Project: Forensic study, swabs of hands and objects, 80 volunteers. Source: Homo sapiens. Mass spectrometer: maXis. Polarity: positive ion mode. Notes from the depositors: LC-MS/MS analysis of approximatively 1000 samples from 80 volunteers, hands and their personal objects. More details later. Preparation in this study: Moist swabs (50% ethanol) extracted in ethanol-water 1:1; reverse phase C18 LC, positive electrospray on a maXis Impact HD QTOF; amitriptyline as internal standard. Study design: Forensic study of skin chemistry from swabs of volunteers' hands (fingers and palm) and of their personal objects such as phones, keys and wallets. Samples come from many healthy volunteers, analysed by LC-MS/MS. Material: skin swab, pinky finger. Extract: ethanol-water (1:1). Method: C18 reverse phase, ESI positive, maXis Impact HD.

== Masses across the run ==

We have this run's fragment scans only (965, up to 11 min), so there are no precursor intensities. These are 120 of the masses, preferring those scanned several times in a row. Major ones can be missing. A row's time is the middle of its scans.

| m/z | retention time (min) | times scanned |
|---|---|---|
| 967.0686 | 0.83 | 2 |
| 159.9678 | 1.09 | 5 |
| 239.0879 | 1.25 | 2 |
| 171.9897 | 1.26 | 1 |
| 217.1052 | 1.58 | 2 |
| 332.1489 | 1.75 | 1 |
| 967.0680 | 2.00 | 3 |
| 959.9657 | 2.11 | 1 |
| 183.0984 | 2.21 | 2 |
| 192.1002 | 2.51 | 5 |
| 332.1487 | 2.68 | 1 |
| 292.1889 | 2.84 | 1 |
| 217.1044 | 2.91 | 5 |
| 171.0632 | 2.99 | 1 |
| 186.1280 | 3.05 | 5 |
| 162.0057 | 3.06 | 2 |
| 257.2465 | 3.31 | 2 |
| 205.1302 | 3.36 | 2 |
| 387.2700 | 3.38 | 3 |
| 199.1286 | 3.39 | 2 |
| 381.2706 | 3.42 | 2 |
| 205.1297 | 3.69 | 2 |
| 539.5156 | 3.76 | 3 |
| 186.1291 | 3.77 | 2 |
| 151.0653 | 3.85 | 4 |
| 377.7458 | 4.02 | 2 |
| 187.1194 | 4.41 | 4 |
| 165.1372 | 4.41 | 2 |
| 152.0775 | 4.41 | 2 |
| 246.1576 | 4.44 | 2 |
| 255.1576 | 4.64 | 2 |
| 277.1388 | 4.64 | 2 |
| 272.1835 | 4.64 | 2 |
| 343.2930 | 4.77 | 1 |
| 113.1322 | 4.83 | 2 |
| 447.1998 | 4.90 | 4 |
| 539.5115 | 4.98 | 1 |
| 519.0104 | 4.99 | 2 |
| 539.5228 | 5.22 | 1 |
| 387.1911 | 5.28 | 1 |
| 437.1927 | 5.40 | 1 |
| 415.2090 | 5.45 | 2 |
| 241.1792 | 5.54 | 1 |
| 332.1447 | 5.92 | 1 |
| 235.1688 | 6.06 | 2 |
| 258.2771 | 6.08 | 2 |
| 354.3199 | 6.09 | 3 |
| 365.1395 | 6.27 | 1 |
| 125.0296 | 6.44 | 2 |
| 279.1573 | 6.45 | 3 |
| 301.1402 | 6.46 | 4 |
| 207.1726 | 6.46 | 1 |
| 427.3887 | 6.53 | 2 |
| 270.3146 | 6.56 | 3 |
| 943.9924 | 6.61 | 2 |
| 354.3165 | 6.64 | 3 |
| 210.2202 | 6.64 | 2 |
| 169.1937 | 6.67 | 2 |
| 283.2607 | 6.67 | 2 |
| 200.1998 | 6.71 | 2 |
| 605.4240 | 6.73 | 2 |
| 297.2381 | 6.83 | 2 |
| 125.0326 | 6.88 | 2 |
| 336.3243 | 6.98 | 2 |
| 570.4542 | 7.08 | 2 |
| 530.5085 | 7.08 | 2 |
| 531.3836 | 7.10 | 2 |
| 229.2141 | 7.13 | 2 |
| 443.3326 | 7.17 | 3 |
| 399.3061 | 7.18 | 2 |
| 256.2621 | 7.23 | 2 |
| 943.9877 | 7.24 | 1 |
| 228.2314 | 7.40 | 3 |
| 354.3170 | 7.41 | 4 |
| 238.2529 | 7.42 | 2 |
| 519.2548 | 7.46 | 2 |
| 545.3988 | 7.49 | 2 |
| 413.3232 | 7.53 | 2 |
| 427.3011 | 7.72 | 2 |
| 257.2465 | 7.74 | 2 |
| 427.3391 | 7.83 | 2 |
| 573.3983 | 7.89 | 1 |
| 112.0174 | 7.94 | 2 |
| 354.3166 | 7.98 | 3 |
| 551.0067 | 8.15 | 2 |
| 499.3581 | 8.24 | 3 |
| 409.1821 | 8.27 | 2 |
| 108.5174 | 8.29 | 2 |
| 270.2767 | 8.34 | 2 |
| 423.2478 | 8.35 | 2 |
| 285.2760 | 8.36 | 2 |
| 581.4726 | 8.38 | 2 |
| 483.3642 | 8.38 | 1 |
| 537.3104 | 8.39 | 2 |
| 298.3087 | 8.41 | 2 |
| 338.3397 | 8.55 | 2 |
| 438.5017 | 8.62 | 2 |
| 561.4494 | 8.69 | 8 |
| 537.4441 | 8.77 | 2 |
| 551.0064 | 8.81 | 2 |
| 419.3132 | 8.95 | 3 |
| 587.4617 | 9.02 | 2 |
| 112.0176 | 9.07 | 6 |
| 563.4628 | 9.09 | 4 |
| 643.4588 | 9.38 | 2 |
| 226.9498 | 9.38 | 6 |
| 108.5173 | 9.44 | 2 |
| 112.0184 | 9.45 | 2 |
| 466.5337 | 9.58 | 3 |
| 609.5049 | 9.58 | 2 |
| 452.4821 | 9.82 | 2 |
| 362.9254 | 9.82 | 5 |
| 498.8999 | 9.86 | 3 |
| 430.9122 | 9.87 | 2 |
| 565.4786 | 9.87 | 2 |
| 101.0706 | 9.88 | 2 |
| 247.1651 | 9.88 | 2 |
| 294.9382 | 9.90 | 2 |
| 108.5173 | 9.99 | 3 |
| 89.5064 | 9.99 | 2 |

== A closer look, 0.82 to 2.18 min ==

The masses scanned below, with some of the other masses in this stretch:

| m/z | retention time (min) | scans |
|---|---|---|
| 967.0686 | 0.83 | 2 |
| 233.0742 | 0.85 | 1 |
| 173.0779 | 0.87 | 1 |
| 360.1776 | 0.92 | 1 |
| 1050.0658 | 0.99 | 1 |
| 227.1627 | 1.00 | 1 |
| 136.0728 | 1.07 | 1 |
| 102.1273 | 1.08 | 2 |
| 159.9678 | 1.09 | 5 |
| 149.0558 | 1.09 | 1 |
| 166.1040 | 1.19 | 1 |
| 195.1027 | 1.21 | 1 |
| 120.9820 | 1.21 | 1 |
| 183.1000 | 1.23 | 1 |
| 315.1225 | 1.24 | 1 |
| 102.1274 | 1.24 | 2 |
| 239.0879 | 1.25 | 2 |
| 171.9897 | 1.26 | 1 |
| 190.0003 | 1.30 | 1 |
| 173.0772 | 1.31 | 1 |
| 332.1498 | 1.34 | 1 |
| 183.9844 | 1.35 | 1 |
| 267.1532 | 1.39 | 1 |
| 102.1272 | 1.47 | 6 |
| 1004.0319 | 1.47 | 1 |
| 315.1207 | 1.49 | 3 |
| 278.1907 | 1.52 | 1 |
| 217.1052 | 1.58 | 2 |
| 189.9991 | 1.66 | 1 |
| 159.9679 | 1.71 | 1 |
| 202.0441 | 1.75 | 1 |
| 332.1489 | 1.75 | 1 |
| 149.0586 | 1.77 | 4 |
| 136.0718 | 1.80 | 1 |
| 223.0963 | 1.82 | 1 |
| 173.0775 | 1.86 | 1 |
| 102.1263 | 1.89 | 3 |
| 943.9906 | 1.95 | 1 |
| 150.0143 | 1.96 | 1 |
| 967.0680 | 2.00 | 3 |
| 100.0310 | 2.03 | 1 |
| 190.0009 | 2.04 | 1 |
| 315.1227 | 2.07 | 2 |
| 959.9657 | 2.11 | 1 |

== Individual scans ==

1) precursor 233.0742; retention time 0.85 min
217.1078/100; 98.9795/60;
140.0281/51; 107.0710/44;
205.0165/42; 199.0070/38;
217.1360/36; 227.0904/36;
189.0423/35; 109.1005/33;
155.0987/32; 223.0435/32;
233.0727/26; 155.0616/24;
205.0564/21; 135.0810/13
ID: Unknown.

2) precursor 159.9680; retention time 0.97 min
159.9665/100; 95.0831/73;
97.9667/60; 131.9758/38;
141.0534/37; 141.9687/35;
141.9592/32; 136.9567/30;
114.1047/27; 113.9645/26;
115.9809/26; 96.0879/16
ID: Likely inorganic or metal-containing ion. A better scan would help confirm this. (p = 0.66)

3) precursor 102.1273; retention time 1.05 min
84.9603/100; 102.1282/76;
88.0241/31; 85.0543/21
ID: Tentative composition C6H16N+. Much of the strong signal is not assigned to this ion.

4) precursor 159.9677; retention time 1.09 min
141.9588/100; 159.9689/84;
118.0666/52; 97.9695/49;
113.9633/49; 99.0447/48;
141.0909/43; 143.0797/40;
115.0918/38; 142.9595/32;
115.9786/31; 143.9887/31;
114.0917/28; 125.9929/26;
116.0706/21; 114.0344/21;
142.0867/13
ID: Precursor loses CO2 to 115.9786, CH2O2 to 113.9633.

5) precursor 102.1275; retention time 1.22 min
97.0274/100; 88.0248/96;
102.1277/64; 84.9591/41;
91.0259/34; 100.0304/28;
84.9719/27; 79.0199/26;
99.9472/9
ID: Tentative composition C6H16N+. Much of the strong signal is not assigned to this ion.

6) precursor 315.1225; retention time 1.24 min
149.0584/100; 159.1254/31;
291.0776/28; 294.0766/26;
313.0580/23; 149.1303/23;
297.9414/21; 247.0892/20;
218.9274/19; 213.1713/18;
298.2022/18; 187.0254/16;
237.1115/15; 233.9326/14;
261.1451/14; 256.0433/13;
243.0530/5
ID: Tentative composition C18H19O5+. A better scan would help confirm this. Much of the strong signal is not assigned to this ion.

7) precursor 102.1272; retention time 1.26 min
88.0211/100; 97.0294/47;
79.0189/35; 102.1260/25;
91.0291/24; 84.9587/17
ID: Tentative composition C6H16N+. A better scan would help confirm this. Much of the strong signal is not assigned to this ion.

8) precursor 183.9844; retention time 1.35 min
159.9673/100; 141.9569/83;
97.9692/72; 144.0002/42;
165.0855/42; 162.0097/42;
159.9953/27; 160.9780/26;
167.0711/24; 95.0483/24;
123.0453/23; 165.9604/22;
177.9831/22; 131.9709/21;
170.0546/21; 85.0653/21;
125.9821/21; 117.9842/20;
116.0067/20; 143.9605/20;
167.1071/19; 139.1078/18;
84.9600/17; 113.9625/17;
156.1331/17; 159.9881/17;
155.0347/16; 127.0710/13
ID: No confident match or formula.

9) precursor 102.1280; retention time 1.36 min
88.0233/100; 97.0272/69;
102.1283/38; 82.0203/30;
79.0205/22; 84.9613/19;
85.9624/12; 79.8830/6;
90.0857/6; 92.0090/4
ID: Tentative composition C6H16N+. A better scan would help confirm this. Much of the strong signal is not assigned to this ion.

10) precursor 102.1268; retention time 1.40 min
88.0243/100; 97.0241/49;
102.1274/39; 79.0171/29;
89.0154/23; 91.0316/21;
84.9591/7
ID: Tentative composition C6H16N+. A better scan would help confirm this. Much of the strong signal is not assigned to this ion.

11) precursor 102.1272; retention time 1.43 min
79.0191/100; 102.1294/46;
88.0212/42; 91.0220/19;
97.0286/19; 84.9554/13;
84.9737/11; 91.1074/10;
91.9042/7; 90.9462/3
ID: Tentative composition C6H16N+. A better scan would help confirm this. Much of the strong signal is not assigned to this ion.

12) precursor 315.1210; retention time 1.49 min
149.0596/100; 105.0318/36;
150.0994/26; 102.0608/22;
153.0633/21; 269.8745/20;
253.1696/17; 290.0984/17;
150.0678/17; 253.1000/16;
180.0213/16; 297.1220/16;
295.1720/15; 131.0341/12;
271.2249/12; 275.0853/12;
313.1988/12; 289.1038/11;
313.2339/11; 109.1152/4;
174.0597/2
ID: [M+H]+ of C18H18O5, probably Diethylene glycol dibenzoate, O=C(OCCOCCOC(=O)c1ccccc1)c1ccccc1. Much of the strong signal is not assigned to this ion.

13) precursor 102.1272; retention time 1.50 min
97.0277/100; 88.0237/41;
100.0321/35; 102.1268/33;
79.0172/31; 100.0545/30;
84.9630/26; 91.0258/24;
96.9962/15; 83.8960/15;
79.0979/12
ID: Tentative composition C6H16N+. A better scan would help confirm this. Much of the strong signal is not assigned to this ion.

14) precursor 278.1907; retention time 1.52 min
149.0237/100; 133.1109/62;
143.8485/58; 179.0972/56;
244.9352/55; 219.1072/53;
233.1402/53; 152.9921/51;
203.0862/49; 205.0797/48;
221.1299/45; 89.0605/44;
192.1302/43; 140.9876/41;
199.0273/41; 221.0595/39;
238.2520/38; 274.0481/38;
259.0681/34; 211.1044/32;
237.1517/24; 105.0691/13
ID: Small ions: 105.0691 C8H9+, 89.0605 C4H9O2+.

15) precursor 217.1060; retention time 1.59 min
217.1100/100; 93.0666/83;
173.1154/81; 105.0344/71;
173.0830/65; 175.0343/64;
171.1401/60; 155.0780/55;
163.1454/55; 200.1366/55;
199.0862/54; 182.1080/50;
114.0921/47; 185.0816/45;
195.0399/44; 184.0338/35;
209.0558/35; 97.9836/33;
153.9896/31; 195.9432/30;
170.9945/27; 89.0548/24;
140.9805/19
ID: Precursor loses CO2 to 173.1154. Small ions: 114.0921 C6H12NO+.

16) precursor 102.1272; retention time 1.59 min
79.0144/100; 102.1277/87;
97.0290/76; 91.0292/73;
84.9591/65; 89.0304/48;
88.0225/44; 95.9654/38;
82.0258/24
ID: Tentative composition C6H16N+. Much of the strong signal is not assigned to this ion.

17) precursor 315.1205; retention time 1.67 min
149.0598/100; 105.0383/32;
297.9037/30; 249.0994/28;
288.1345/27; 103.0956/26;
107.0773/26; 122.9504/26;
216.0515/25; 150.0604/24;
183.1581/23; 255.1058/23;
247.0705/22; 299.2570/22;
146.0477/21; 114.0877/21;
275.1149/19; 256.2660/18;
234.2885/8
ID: Tentative composition C18H19O5+. A better scan would help confirm this. Much of the strong signal is not assigned to this ion.

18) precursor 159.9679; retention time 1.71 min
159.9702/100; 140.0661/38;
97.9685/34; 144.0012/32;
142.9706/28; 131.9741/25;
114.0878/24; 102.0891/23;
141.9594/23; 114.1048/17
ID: Likely inorganic or metal-containing ion. A better scan would help confirm this. (p = 0.56)

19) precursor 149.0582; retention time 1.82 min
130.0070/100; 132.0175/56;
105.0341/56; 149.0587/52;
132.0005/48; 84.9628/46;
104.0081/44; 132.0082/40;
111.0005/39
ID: Tentative composition C9H9O2+. A better scan would help confirm this. Much of the strong signal is not assigned to this ion.

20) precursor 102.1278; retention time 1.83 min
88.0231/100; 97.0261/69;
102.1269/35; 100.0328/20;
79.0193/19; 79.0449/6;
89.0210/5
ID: Tentative composition C6H16N+. A better scan would help confirm this. Much of the strong signal is not assigned to this ion.

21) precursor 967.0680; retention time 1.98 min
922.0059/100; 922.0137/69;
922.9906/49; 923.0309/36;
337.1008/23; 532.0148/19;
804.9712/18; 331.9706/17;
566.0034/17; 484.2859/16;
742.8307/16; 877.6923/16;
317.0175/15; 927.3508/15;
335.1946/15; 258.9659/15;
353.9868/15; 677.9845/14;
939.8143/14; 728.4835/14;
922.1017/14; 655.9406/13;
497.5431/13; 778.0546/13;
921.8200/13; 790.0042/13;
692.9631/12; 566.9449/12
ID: Precursor loses C2H7N to 922.0137, C2H7N to 922.0059.

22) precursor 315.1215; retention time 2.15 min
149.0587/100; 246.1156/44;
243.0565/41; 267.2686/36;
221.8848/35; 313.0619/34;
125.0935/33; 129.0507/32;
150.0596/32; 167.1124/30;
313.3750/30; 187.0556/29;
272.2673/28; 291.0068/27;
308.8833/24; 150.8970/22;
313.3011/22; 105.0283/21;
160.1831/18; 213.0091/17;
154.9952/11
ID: Tentative composition C18H19O5+. Much of the strong signal is not assigned to this ion.

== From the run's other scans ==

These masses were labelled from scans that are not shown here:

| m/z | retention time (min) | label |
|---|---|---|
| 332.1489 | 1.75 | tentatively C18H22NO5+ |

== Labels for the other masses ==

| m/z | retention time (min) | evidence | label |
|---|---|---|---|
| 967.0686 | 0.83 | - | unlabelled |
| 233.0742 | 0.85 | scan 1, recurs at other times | unlabelled (perhaps background, or a peak's tail) |
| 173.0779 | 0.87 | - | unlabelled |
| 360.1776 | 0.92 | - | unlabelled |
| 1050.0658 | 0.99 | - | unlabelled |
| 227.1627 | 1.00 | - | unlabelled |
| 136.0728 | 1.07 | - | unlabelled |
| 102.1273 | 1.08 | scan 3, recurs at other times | tentatively C6H16N+ (the spectrum may be mixed) (perhaps background, or a peak's tail) |
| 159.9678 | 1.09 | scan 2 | probably an inorganic or metal-containing ion |
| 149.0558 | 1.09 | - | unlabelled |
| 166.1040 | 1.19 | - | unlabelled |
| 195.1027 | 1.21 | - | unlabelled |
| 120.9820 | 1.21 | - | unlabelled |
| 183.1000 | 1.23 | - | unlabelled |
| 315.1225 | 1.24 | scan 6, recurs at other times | tentatively C18H19O5+ (the spectrum may be mixed) (perhaps background, or a peak's tail) |
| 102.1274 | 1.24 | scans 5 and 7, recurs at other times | tentatively C6H16N+ (the spectrum may be mixed) (perhaps background, or a peak's tail) |
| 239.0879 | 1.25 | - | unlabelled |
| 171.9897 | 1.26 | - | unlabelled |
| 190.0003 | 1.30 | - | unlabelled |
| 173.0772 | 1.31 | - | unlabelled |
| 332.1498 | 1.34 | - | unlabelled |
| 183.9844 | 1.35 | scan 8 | unlabelled |
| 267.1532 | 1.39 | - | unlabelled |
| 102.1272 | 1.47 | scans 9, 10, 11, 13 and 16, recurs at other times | tentatively C6H16N+ (the spectrum may be mixed) (perhaps background, or a peak's tail) |
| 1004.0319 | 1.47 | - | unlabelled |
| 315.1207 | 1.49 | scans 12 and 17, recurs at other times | likely Diethylene glycol dibenzoate, C18H18O5 [M+H]+ (the spectrum may be mixed), usually a lab contaminant (perhaps background, or a peak's tail) |
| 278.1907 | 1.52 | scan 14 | unlabelled |
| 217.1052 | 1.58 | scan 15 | unlabelled |
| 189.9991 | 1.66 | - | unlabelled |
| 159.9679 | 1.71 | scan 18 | probably an inorganic or metal-containing ion |
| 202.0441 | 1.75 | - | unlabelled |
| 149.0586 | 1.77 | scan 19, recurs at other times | tentatively C9H9O2+ (the spectrum may be mixed) (perhaps background, or a peak's tail) |
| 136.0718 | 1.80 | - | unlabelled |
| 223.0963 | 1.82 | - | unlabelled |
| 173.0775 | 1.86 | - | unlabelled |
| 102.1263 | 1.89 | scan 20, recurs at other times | tentatively C6H16N+ (the spectrum may be mixed) (perhaps background, or a peak's tail) |
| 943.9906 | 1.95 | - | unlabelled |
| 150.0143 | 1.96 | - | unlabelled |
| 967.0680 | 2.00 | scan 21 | unlabelled |
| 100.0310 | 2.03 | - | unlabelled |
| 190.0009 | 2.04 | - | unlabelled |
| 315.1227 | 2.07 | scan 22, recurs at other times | tentatively C18H19O5+ (the spectrum may be mixed) (perhaps background, or a peak's tail) |
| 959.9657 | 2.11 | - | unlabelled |